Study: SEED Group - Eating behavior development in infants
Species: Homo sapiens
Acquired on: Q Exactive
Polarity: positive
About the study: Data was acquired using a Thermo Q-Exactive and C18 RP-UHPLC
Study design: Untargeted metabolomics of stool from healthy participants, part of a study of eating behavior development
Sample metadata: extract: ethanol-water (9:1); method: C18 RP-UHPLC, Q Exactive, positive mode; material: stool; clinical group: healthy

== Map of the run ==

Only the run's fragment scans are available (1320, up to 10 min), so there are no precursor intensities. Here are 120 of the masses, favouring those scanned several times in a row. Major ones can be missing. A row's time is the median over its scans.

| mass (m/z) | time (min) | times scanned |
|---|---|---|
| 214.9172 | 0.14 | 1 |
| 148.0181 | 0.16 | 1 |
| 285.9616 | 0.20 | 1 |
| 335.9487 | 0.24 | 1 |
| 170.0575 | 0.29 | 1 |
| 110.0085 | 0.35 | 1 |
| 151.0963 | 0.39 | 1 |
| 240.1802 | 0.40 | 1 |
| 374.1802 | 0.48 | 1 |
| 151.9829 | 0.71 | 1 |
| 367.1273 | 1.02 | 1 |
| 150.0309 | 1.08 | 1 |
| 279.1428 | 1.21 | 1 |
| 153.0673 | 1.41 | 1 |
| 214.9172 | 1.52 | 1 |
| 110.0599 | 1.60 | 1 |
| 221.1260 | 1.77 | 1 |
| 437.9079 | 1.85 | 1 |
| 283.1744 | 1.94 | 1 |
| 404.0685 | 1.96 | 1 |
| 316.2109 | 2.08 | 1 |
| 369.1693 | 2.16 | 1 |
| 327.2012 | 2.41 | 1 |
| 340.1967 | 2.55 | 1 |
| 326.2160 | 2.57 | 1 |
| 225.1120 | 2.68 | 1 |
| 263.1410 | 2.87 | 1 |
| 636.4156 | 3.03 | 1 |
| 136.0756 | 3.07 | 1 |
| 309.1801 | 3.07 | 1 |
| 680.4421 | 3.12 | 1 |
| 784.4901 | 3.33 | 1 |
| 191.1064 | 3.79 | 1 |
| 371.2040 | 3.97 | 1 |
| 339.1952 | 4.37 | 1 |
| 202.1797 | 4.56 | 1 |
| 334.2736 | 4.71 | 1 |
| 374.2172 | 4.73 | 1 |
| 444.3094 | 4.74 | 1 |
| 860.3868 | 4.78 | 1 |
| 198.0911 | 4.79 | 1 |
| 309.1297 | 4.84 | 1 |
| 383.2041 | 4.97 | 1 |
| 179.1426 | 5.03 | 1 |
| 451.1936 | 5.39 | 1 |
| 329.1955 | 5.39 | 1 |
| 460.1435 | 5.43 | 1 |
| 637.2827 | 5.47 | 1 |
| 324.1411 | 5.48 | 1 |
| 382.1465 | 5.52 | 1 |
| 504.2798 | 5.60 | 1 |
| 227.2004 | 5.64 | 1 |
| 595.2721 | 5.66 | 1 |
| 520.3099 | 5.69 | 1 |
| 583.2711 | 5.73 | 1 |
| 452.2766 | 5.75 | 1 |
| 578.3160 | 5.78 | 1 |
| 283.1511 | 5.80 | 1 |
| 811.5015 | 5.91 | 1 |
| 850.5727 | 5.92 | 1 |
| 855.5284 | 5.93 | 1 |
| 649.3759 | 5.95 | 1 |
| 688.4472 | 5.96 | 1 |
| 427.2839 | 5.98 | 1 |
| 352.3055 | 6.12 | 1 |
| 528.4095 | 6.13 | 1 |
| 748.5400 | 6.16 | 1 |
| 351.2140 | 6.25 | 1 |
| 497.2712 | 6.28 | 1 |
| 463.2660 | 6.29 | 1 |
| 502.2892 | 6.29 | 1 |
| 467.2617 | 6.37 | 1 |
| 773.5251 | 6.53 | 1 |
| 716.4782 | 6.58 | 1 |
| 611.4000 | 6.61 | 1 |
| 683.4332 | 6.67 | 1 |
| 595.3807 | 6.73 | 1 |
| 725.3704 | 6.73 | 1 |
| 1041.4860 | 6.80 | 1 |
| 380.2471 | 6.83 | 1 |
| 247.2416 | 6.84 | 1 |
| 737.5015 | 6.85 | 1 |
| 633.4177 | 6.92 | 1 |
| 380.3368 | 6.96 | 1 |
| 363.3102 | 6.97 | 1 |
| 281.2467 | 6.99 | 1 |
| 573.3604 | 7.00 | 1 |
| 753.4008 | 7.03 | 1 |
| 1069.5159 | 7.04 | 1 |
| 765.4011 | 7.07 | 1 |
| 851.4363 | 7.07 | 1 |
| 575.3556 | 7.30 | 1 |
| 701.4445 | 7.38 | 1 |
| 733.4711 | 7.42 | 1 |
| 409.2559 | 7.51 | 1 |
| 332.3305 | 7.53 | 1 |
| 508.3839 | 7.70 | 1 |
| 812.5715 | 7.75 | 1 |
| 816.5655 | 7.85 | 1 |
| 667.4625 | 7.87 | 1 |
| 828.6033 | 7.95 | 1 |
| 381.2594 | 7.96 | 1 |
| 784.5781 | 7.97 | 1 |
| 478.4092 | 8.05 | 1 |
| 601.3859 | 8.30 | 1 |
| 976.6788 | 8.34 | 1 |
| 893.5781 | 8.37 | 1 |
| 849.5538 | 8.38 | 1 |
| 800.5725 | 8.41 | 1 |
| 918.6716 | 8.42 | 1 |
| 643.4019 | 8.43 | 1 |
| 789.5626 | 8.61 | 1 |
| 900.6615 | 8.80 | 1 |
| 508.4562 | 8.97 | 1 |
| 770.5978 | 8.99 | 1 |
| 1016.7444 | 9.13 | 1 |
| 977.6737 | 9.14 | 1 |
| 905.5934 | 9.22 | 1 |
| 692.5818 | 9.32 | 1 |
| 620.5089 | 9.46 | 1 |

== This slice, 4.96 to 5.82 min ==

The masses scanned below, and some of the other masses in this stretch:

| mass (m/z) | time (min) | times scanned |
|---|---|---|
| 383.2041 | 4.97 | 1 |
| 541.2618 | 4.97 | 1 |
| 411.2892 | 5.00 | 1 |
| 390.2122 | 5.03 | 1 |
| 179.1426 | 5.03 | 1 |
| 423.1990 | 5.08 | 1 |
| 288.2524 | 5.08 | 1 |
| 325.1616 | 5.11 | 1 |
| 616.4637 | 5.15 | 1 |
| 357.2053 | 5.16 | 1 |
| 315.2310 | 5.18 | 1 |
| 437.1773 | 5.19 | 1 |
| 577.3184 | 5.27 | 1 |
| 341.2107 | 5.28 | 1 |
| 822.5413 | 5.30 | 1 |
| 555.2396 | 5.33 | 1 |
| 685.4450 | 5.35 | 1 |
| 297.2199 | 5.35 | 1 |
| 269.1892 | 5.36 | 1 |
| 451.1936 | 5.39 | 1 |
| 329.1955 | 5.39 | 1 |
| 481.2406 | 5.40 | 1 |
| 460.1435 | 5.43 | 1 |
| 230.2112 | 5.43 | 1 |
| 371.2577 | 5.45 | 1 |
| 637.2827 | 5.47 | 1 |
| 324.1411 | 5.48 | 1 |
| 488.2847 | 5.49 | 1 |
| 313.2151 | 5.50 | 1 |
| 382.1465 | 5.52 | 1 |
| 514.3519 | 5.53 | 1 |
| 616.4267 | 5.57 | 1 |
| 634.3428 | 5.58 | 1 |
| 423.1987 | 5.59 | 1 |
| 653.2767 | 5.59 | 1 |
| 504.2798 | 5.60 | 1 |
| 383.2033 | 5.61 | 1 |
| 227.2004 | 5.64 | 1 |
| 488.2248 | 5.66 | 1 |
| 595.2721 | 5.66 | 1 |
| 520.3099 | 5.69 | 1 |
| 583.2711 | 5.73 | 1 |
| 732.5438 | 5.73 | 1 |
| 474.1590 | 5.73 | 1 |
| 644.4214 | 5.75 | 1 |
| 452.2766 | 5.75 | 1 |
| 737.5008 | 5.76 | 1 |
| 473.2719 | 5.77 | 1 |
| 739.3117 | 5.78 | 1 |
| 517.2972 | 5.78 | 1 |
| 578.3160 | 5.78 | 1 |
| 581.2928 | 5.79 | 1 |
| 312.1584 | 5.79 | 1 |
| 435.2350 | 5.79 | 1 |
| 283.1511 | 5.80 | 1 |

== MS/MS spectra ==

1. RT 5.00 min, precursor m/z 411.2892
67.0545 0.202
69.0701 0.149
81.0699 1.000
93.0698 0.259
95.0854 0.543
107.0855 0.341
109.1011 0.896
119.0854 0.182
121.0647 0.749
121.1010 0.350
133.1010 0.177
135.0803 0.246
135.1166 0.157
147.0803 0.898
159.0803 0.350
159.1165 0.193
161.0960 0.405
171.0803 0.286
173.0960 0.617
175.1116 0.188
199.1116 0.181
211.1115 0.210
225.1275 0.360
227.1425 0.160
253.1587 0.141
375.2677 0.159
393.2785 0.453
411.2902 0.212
Ion formula C27H39O3+; adduct and structure open.
Fragment ions:
  411.2902 C27H39O3+ precursor
  393.2785 C27H37O2+ loss of H2O
  375.2677 C27H35O+ loss of 2 H2O
  253.1587 C18H21O+ loss of C9H18O2
  227.1425 C16H19O+ loss of C11H20O2
  225.1275 C16H17O+ loss of C11H22O2
  211.1115 C15H15O+
  199.1116 C14H15O+
  175.1116 C12H15O+
  173.0960 C12H13O+
  171.0803 C12H11O+
  161.0960 C11H13O+
  159.1165 C12H15+
  159.0803 C11H11O+
  147.0803 C10H11O+
  135.1166 C10H15+
  135.0803 C9H11O+
  121.1010 C9H13+
  121.0647 C8H9O+
  119.0854 C9H11+
  109.1011 C8H13+
  107.0855 C8H11+
  95.0854 C7H11+
  93.0698 C7H9+
  81.0699 C6H9+
  69.0701 C5H9+
  67.0545 C5H7+

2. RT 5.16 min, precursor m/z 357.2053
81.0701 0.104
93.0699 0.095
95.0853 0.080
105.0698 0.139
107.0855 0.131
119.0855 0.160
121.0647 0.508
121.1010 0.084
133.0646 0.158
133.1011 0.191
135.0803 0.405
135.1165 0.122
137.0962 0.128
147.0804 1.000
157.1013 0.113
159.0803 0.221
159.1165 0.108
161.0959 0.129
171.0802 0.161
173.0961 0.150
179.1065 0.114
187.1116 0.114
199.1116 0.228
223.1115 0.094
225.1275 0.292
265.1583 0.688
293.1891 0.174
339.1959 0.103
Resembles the [M+H-H2O]+ spectrum of prednisolone (CC12C=CC(=O)C=C1CCC1C2C(O)CC2(C)C1CCC2(O)C(=O)CO, m/z 343.1904); the precursor differs by +CH2. Ion formula C22H29O4+. The formula is firmer than the structure.
Fragment ions:
  339.1959 C22H27O3+ loss of H2O
  293.1891 C21H25O+ loss of CH2O2 + H2O
  265.1583 C19H21O+ loss of C3H8O3
  225.1275 C16H17O+ loss of C6H12O3
  223.1115 C16H15O+ loss of C6H14O3
  199.1116 C14H15O+ loss of C8H14O3
  187.1116 C13H15O+ loss of C9H14O3
  179.1065 C11H15O2+ loss of C11H14O2
  173.0961 C12H13O+ loss of C10H16O3
  171.0802 C12H11O+ loss of C10H18O3
  161.0959 C11H13O+ loss of C11H16O3
  159.1165 C12H15+ loss of C10H14O4
  159.0803 C11H11O+ loss of C11H18O3
  157.1013 C12H13+
  147.0804 C10H11O+
  135.0803 C9H11O+
  121.1010 C9H13+
  121.0647 C8H9O+
  119.0855 C9H11+
  107.0855 C8H11+
  105.0698 C8H9+
  95.0853 C7H11+
  93.0699 C7H9+
  81.0701 C6H9+

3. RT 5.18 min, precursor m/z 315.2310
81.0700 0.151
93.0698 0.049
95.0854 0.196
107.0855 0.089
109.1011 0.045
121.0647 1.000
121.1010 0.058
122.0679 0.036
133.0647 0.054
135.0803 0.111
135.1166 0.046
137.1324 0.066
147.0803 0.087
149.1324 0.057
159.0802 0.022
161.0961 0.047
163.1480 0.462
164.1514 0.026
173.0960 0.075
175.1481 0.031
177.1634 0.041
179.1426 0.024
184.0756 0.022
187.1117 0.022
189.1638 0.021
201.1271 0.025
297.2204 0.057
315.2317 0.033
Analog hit: Methandrostenolone | CC12C=CC(=O)C=C1CCC1C2CCC2(C)C1CCC2(C)O | [M+H]+ | delta +14.0157 | +CH2. Ion C21H31O2+, neutral C21H30O2. Likely change: one more CH2 (methylated form or homolog).
Fragment ions:
  315.2317 C21H31O2+ precursor
  297.2204 C21H29O+ loss of H2O
  201.1271 C14H17O+ loss of C7H14O
  189.1638 C14H21+ loss of C7H10O2
  187.1117 C13H15O+ loss of C8H16O
  177.1634 C13H21+ loss of C8H10O2
  175.1481 C13H19+ loss of C8H12O2
  173.0960 C12H13O+ loss of C9H18O
  163.1480 C12H19+ loss of C9H12O2
  161.0961 C11H13O+ loss of C10H18O
  159.0802 C11H11O+ loss of C10H20O
  149.1324 C11H17+ loss of C10H14O2
  147.0803 C10H11O+ loss of C11H20O
  137.1324 C10H17+ loss of C11H14O2
  135.1166 C10H15+ loss of C11H16O2
  135.0803 C9H11O+ loss of C12H20O
  133.0647 C9H9O+ loss of C12H22O
  121.1010 C9H13+ loss of C12H18O2
  121.0647 C8H9O+ loss of C13H22O
  109.1011 C8H13+
  107.0855 C8H11+
  95.0854 C7H11+
  93.0698 C7H9+
  81.0700 C6H9+

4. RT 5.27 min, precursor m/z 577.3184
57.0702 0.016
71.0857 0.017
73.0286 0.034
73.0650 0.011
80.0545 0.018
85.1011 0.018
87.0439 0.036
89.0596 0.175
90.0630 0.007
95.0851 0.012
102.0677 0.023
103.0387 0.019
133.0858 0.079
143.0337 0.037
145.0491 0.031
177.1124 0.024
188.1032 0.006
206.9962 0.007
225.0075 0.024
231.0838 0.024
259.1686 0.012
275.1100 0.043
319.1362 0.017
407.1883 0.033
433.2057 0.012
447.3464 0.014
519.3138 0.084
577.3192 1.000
Ion C26H50NaO12+, likely [M+Na]+ of C26H50O12; structure open.
Structure candidates for C26H50O12 [M+Na]+, most likely first:
  CCCCCCCC(=O)OCCOCCOCCOCCOCCOCCOCCOCCOCC(=O)O, p=38%
  CCCCC(CC)C(=O)OCCOCCOCCOCCOCCOCCOCCOCCOCC(=O)O, p=17%
  other, p=45%
Fragment ions:
  577.3192 C26H50NaO12+ precursor
  433.2057 C18H34NaO10+ loss of C8H16O2
  407.1883 C16H32NaO10+ loss of C10H18O2
  319.1362 C12H24NaO8+
  275.1100 C10H20NaO7+
  259.1686 C17H23O2+
  231.0838 C8H16NaO6+
  177.1124 C8H17O4+
  145.0491 C6H9O4+
  143.0337 C6H7O4+
  103.0387 C4H7O3+
  95.0851 C7H11+
  89.0596 C4H9O2+
  87.0439 C4H7O2+
  85.1011 C6H13+
  73.0650 C4H9O+
  73.0286 C3H5O2+
  71.0857 C5H11+
  57.0702 C4H9+

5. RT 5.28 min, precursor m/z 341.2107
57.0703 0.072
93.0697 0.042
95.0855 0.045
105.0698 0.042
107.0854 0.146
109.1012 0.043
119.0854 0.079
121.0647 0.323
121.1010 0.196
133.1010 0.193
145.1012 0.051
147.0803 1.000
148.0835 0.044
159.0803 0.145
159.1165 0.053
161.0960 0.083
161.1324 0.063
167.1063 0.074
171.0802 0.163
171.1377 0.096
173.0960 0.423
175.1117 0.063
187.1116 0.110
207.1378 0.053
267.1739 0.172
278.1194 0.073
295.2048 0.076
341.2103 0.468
Ion formula C22H29O3+; adduct and structure open. Class: Steroids and steroid derivatives.
Fragment ions:
  341.2103 C22H29O3+ precursor
  295.2048 C21H27O+ loss of CH2O2
  267.1739 C19H23O+ loss of C3H6O2
  207.1378 C13H19O2+ loss of C9H10O
  187.1116 C13H15O+ loss of C9H14O2
  175.1117 C12H15O+ loss of C10H14O2
  173.0960 C12H13O+ loss of C10H16O2
  171.1377 C10H19O2+ loss of C12H10O
  171.0802 C12H11O+ loss of C10H18O2
  167.1063 C10H15O2+ loss of C12H14O
  161.1324 C12H17+ loss of C10H12O3
  161.0960 C11H13O+ loss of C11H16O2
  159.1165 C12H15+ loss of C10H14O3
  159.0803 C11H11O+ loss of C11H18O2
  147.0803 C10H11O+ loss of C12H18O2
  145.1012 C11H13+ loss of C11H16O3
  121.1010 C9H13+
  121.0647 C8H9O+
  119.0854 C9H11+
  109.1012 C8H13+
  107.0854 C8H11+
  105.0698 C8H9+
  95.0855 C7H11+
  93.0697 C7H9+
  57.0703 C4H9+

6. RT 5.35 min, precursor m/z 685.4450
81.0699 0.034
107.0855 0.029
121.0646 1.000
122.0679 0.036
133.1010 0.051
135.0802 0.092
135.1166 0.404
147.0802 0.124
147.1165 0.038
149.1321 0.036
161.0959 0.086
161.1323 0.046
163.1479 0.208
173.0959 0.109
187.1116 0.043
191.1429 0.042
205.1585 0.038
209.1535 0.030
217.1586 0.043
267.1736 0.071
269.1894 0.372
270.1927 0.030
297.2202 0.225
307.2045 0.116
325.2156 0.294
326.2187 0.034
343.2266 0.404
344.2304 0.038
Ion formula C44H61O6+; adduct and structure open.
Fragment ions:
  343.2266 C22H31O3+
  325.2156 C22H29O2+
  307.2045 C22H27O+
  297.2202 C21H29O+
  269.1894 C19H25O+
  267.1736 C19H23O+
  217.1586 C15H21O+
  191.1429 C13H19O+
  187.1116 C13H15O+
  173.0959 C12H13O+
  163.1479 C12H19+
  161.1323 C12H17+
  161.0959 C11H13O+
  147.0802 C10H11O+
  135.1166 C10H15+
  135.0802 C9H11O+
  121.0646 C8H9O+

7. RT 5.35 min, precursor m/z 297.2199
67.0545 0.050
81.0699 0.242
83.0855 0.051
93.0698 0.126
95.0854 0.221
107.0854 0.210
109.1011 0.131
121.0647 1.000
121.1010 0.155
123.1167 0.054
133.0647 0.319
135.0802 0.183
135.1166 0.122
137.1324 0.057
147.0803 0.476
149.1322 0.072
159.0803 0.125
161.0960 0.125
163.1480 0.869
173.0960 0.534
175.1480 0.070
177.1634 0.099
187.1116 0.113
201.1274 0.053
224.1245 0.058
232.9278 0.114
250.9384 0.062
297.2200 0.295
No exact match. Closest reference: Methandrostenolone, CC12C=CC(=O)C=C1CCC1C2CCC2(C)C1CCC2(C)O ([M+H-H2O]+ 283.2056), shifted by +14.0157 (+CH2). That gives C21H29O+. Likely change: one more CH2 (methylated form or homolog). The scaffold is a hypothesis.
Fragment ions:
  297.2200 C21H29O+ precursor
  201.1274 C14H17O+ loss of C7H12
  187.1116 C13H15O+ loss of C8H14
  177.1634 C13H21+ loss of C8H8O
  175.1480 C13H19+ loss of C8H10O
  173.0960 C12H13O+ loss of C9H16
  163.1480 C12H19+ loss of C9H10O
  161.0960 C11H13O+ loss of C10H16
  159.0803 C11H11O+ loss of C10H18
  149.1322 C11H17+ loss of C10H12O
  147.0803 C10H11O+ loss of C11H18
  137.1324 C10H17+ loss of C11H12O
  135.1166 C10H15+ loss of C11H14O
  135.0802 C9H11O+ loss of C12H18
  133.0647 C9H9O+ loss of C12H20
  123.1167 C9H15+ loss of C12H14O
  121.1010 C9H13+ loss of C12H16O
  121.0647 C8H9O+ loss of C13H20
  109.1011 C8H13+ loss of C13H16O
  107.0854 C8H11+ loss of C13H18O
  95.0854 C7H11+
  93.0698 C7H9+
  83.0855 C6H11+
  81.0699 C6H9+
  67.0545 C5H7+

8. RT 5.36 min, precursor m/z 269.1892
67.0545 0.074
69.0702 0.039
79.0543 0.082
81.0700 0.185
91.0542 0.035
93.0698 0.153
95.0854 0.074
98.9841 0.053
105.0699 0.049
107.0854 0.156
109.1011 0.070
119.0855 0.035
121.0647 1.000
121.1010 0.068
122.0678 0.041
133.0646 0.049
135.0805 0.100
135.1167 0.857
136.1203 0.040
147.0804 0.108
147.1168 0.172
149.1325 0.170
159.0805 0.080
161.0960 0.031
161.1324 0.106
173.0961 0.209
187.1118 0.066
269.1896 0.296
Ion formula C19H25O+; adduct and structure open. Class: Steroids and steroid derivatives.
Fragment ions:
  269.1896 C19H25O+ precursor
  187.1118 C13H15O+ loss of C6H10
  173.0961 C12H13O+ loss of C7H12
  161.1324 C12H17+ loss of C7H8O
  159.0805 C11H11O+ loss of C8H14
  149.1325 C11H17+ loss of C8H8O
  147.1168 C11H15+ loss of C8H10O
  147.0804 C10H11O+ loss of C9H14
  135.1167 C10H15+ loss of C9H10O
  135.0805 C9H11O+ loss of C10H14
  133.0646 C9H9O+ loss of C10H16
  121.1010 C9H13+ loss of C10H12O
  121.0647 C8H9O+ loss of C11H16
  109.1011 C8H13+ loss of C11H12O
  107.0854 C8H11+ loss of C11H14O
  105.0699 C8H9+ loss of C11H16O
  95.0854 C7H11+ loss of C12H14O
  93.0698 C7H9+ loss of C12H16O
  81.0700 C6H9+ loss of C13H16O
  79.0543 C6H7+ loss of C13H18O
  67.0545 C5H7+

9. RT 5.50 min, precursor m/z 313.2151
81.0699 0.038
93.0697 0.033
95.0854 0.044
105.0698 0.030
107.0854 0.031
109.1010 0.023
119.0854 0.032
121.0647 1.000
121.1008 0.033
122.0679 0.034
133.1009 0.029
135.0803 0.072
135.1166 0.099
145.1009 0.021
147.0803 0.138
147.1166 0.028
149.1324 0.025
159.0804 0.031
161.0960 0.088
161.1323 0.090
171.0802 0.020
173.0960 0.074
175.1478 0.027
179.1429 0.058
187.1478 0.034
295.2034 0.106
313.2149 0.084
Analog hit: Boldenone | CC12C=CC(=O)C=C1CCC1C2CCC2(C)C(O)CCC12 | [M+H]+ | delta +26.0157 | +C2H2. That gives C21H28O2 ([M+H]+). Probably C2H2 more (two carbons and a double bond); the site is not known. The scaffold is a hypothesis.
Fragment ions:
  313.2149 C21H29O2+ precursor
  187.1478 C14H19+ loss of C7H10O2
  179.1429 C12H19O+ loss of C9H10O
  175.1478 C13H19+ loss of C8H10O2
  173.0960 C12H13O+ loss of C9H16O
  171.0802 C12H11O+ loss of C9H18O
  161.1323 C12H17+ loss of C9H12O2
  161.0960 C11H13O+ loss of C10H16O
  159.0804 C11H11O+ loss of C10H18O
  149.1324 C11H17+ loss of C10H12O2
  147.1166 C11H15+ loss of C10H14O2
  147.0803 C10H11O+ loss of C11H18O
  145.1009 C11H13+ loss of C10H16O2
  135.1166 C10H15+ loss of C11H14O2
  135.0803 C9H11O+ loss of C12H18O
  121.1008 C9H13+ loss of C12H16O2
  121.0647 C8H9O+ loss of C13H20O
  119.0854 C9H11+ loss of C12H18O2
  109.1010 C8H13+
  107.0854 C8H11+
  105.0698 C8H9+
  95.0854 C7H11+
  93.0697 C7H9+
  81.0699 C6H9+

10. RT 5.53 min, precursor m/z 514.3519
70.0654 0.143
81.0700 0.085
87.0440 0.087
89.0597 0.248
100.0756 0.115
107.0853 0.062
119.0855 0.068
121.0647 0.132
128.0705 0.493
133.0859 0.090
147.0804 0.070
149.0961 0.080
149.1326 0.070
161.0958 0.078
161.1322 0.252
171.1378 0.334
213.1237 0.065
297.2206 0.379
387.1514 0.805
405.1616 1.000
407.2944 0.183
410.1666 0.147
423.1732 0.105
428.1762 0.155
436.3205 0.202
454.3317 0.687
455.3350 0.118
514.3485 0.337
Tentative composition C31H48NO5+.
Fragment ions:
  514.3485 C31H48NO5+ precursor
  454.3317 C29H44NO3+ loss of C2H4O2
  436.3205 C29H42NO2+ loss of C2H6O3
  407.2944 C28H39O2+ loss of C3H9NO3
  297.2206 C21H29O+
  171.1378 C10H19O2+
  161.1322 C12H17+
  161.0958 C11H13O+
  149.1326 C11H17+
  149.0961 C10H13O+
  147.0804 C10H11O+
  128.0705 C6H10NO2+
  121.0647 C8H9O+
  119.0855 C9H11+
  107.0853 C8H11+
  100.0756 C5H10NO+
  87.0440 C4H7O2+
  81.0700 C6H9+
  70.0654 C4H8N+

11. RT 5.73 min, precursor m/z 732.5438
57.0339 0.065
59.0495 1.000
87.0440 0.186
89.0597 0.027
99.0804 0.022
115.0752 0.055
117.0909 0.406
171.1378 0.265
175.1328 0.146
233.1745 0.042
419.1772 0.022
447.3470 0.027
[M+NH4]+ of C36H74O13, probably PPG (12), CC(O)COC(C)COC(C)COC(C)COC(C)COC(C)COC(C)COC(C)COC(C)COC(C)COC(C)COC(C)CO.
Structure candidates for C36H74O13 [M+NH4]+, most likely first:
  PPG (12), CC(O)COC(C)COC(C)COC(C)COC(C)COC(C)COC(C)COC(C)COC(C)COC(C)COC(C)COC(C)CO, p=86%
  other, p=14%
Fragment ions:
  233.1745 C12H25O4+
  175.1328 C9H19O3+
  171.1378 C10H19O2+
  117.0909 C6H13O2+
  115.0752 C6H11O2+
  87.0440 C4H7O2+
  59.0495 C3H7O+
  57.0339 C3H5O+

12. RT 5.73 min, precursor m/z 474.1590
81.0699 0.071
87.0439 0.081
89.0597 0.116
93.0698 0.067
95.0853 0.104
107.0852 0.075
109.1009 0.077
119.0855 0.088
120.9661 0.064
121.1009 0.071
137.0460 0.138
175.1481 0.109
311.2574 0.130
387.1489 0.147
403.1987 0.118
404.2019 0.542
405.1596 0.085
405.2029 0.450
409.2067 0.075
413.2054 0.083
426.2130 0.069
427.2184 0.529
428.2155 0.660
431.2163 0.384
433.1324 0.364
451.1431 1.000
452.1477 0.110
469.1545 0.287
By mass alone: 121.1009 C9H13+, 119.0855 C9H11+, 109.1009 C8H13+, 107.0852 C8H11+, 95.0853 C7H11+, 93.0698 C7H9+, 89.0597 C4H9O2+, 87.0439 C4H7O2+, 81.0699 C6H9+. No confident formula. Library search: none.

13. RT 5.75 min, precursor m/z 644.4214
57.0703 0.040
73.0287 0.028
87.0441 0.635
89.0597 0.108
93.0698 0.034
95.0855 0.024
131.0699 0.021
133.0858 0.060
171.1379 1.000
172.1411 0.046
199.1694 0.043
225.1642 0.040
Ion C30H62NO13+, likely [M+NH4]+ of C30H58O13; structure open. Class: Fatty Acyls.
Structure candidates for C30H58O13 [M+NH4]+, most likely first:
  CCCCCCCC(=O)OCCOCCOCCOCCOCCOCCOCCOCCOCCOCCOC(C)=O, p=21%
  CCCCC(CC)C(=O)OCCOCCOCCOCCOCCOCCOCCOCCOCCOCCOC(C)=O, p=6%
  CCCCCCCC(=O)OCCOCCOCCOCCOCCOCCOCCOCCOCCOCCC(=O)OC, p=4%
  other, p=69%
Fragment ions:
  225.1642 C17H21+
  199.1694 C12H23O2+
  171.1379 C10H19O2+
  89.0597 C4H9O2+
  87.0441 C4H7O2+
  57.0703 C4H9+

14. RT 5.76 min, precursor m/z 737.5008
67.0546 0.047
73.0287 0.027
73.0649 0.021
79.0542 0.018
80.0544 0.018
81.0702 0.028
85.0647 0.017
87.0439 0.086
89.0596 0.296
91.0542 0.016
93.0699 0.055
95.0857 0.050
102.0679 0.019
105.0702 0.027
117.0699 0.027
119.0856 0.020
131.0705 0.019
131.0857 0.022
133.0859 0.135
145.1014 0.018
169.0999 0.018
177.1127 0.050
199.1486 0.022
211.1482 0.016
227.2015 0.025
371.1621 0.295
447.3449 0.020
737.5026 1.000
Comes out with scan 11, and together they fit one molecule, C36H74O13, as [M+NH4]+ there and [M+Na]+ here. [M+Na]+ of C36H74O13, probably PPG (12), CC(O)COC(C)COC(C)COC(C)COC(C)COC(C)COC(C)COC(C)COC(C)COC(C)COC(C)COC(C)CO. This ion alone may not settle the call.
Fragment ions:
  737.5026 C36H74NaO13+ precursor
  211.1482 C16H19+
  199.1486 C15H19+
  177.1127 C8H17O4+
  145.1014 C11H13+
  131.0857 C10H11+
  131.0705 C6H11O3+
  119.0856 C9H11+
  117.0699 C9H9+
  105.0702 C8H9+
  95.0857 C7H11+
  93.0699 C7H9+
  91.0542 C7H7+
  89.0596 C4H9O2+ (piece *COC(C)CO)
  87.0439 C4H7O2+
  85.0647 C5H9O+
  81.0702 C6H9+
  79.0542 C6H7+
  73.0649 C4H9O+
  73.0287 C3H5O2+
  67.0546 C5H7+

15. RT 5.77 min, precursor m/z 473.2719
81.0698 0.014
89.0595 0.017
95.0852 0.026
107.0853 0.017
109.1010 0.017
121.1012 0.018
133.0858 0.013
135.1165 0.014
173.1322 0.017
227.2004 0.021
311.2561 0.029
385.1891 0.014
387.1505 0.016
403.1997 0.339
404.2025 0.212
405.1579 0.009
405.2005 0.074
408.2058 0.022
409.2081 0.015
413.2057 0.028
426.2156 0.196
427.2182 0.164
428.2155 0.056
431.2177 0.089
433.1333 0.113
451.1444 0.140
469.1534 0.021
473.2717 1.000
Ion formula C22H42NaO9+; adduct and structure open. A better scan would help confirm this.

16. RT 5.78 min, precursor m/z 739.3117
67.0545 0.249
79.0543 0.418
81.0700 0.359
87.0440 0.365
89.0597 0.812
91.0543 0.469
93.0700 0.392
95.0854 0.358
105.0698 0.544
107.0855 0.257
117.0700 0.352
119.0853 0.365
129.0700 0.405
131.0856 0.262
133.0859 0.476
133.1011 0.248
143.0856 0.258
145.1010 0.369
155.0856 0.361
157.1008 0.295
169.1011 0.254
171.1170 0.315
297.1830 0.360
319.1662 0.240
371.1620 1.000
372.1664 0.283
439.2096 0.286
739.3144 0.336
By mass alone: 171.1170 C13H15+, 169.1011 C13H13+, 157.1008 C12H13+, 155.0856 C12H11+, 145.1010 C11H13+, 143.0856 C11H11+, 131.0856 C10H11+, 129.0700 C10H9+, 119.0853 C9H11+, 117.0700 C9H9+, 107.0855 C8H11+, 105.0698 C8H9+, 95.0854 C7H11+, 93.0700 C7H9+, 91.0543 C7H7+, 89.0597 C4H9O2+, 87.0440 C4H7O2+, 81.0700 C6H9+, 79.0543 C6H7+, 67.0545 C5H7+. No confident formula. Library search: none.

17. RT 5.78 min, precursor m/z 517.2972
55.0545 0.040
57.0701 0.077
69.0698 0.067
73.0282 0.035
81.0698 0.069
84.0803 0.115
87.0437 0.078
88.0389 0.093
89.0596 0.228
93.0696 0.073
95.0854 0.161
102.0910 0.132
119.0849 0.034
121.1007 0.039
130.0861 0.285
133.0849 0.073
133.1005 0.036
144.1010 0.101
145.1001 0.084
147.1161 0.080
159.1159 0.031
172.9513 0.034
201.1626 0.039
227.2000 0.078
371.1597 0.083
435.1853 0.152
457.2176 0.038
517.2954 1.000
By mass alone: 147.1161 C11H15+, 130.0861 C6H12NO2+, 121.1007 C9H13+, 119.0849 C9H11+, 102.0910 C5H12NO+, 95.0854 C7H11+, 93.0696 C7H9+, 89.0596 C4H9O2+, 88.0389 C3H6NO2+, 87.0437 C4H7O2+, 84.0803 C5H10N+, 81.0698 C6H9+, 73.0282 C3H5O2+, 69.0698 C5H9+, 57.0701 C4H9+, 55.0545 C4H7+. No confident formula. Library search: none.

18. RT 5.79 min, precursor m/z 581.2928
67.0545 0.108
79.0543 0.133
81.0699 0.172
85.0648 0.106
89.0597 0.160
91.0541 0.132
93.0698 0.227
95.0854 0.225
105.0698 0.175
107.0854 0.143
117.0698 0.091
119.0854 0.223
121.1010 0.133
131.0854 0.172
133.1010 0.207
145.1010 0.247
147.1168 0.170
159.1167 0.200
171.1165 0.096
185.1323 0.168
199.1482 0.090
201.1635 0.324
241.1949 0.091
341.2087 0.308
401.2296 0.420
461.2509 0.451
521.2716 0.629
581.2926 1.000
Tentative composition C28H46NaO11+. This ion alone may not settle the call.
Fragment ions:
  581.2926 C28H46NaO11+ precursor
  521.2716 C26H42NaO9+ loss of C2H4O2
  401.2296 C22H34NaO5+ loss of C6H12O6
  341.2087 C20H30NaO3+
  241.1949 C18H25+
  201.1635 C15H21+
  199.1482 C15H19+
  185.1323 C14H17+
  171.1165 C13H15+
  159.1167 C12H15+
  147.1168 C11H15+
  145.1010 C11H13+
  131.0854 C10H11+
  121.1010 C9H13+
  119.0854 C9H11+
  117.0698 C9H9+
  107.0854 C8H11+
  105.0698 C8H9+
  95.0854 C7H11+
  93.0698 C7H9+
  91.0541 C7H7+
  89.0597 C4H9O2+
  85.0648 C5H9O+
  81.0699 C6H9+
  79.0543 C6H7+
  67.0545 C5H7+

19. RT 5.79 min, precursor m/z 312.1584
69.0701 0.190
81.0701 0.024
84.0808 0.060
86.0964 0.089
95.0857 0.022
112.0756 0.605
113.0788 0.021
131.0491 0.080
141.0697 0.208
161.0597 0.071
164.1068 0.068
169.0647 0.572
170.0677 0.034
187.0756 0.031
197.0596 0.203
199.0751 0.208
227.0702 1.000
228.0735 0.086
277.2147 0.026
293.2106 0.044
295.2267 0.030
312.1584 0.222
[M+H]+ of C19H21NO3, probably Piperettine, O=C(C=CC=CC=Cc1ccc2c(c1)OCO2)N1CCCCC1.
Structure candidates for C19H21NO3 [M+H]+, most likely first:
  Piperettine, O=C(C=CC=CC=Cc1ccc2c(c1)OCO2)N1CCCCC1, p=72%
  other, p=28%
Fragment ions:
  312.1584 C19H22NO3+ precursor
  227.0702 C14H11O3+ (piece *C(=O)C=CC=CC=Cc1ccc2c(c1)OCO2)
  199.0751 C13H11O2+ (piece *C=CC=CC=Cc1ccc2c(c1)OCO2)
  197.0596 C13H9O2+ loss of C6H13NO
  169.0647 C12H9O+ loss of C7H13NO2
  164.1068 C10H14NO+ (piece *C=CC=CC(=O)N1CCCCC1)
  161.0597 C10H9O2+ loss of C9H13NO
  141.0697 C11H9+ loss of C8H13NO3
  131.0491 C9H7O+ loss of C10H15NO2
  112.0756 C6H10NO+ (piece *C(=O)N1CCCCC1)
  86.0964 C5H12N+ (piece *N1CCCCC1)
  84.0808 C5H10N+ tetrahydropyridinium (piperidine type)
  69.0701 C5H9+

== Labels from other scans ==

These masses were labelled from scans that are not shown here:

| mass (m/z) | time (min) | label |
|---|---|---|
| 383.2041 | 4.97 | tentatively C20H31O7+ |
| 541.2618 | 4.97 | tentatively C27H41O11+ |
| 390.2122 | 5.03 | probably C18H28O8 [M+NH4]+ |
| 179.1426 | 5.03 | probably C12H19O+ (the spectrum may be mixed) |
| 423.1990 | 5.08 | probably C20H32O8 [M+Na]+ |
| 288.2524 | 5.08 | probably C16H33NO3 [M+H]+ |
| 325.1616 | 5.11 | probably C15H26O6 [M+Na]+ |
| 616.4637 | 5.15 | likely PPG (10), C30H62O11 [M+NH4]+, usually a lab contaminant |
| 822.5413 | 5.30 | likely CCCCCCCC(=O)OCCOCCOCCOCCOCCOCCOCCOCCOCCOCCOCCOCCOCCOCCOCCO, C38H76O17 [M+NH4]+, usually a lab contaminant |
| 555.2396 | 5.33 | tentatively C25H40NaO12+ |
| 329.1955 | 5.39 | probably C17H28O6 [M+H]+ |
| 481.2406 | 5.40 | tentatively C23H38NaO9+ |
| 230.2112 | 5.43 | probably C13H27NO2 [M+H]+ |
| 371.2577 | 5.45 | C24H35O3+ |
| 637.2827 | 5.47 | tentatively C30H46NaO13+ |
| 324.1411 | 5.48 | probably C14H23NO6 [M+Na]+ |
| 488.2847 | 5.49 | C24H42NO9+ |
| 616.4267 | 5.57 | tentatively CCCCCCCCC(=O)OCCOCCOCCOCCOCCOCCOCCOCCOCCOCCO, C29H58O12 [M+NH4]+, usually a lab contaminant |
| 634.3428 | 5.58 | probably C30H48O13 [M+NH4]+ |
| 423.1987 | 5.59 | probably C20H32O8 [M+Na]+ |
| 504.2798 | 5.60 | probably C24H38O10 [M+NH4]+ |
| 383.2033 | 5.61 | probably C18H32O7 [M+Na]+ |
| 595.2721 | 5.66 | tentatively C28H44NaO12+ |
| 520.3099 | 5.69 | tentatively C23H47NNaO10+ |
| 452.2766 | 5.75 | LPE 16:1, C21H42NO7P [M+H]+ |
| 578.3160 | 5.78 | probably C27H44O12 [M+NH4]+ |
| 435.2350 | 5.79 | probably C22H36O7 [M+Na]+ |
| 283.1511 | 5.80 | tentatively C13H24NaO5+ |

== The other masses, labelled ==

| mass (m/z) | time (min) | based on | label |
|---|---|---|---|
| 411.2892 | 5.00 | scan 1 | C27H39O3+ |
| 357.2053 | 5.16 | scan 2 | C22H29O4+ |
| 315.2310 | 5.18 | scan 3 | probably C21H30O2 [M+H]+ |
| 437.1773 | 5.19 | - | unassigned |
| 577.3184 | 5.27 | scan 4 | probably C26H50O12 [M+Na]+ |
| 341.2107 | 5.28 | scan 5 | C22H29O3+ |
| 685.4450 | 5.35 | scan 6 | C44H61O6+ |
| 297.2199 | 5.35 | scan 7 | C21H29O+ |
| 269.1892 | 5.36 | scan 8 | C19H25O+ |
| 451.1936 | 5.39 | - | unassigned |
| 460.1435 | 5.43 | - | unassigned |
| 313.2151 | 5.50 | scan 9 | probably C21H28O2 [M+H]+ |
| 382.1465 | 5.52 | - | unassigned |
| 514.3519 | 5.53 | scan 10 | tentatively C31H48NO5+ |
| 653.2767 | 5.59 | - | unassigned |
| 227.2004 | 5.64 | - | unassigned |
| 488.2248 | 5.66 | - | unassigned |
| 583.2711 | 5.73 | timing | probably [M+Na]+ of the molecule that gives 578.3160 (C27H44O12) |
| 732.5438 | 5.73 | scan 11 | likely PPG (12), C36H74O13 [M+NH4]+, usually a lab contaminant |
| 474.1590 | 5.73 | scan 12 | unassigned |
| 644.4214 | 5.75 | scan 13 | probably C30H58O13 [M+NH4]+ |
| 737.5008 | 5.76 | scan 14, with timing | probably [M+Na]+ of the molecule that gives 732.5438 (likely PPG (12)), usually a lab contaminant |
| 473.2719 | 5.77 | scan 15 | probably C22H42NaO9+ |
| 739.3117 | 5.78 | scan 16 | unassigned |
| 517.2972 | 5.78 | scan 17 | unassigned |
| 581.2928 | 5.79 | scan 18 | tentatively C28H46NaO11+ |
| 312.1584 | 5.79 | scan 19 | likely Piperettine, C19H21NO3 [M+H]+ |

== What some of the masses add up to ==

- At 5.73 min, 2 masses probably come from one molecule, likely PPG (12) (C36H74O13), usually a lab contaminant: 732.5438 [M+NH4]+ and 737.5008 [M+Na]+.
- At 5.78 min, 2 masses probably come from one molecule, C27H44O12: 578.3160 [M+NH4]+ and 583.2711 [M+Na]+.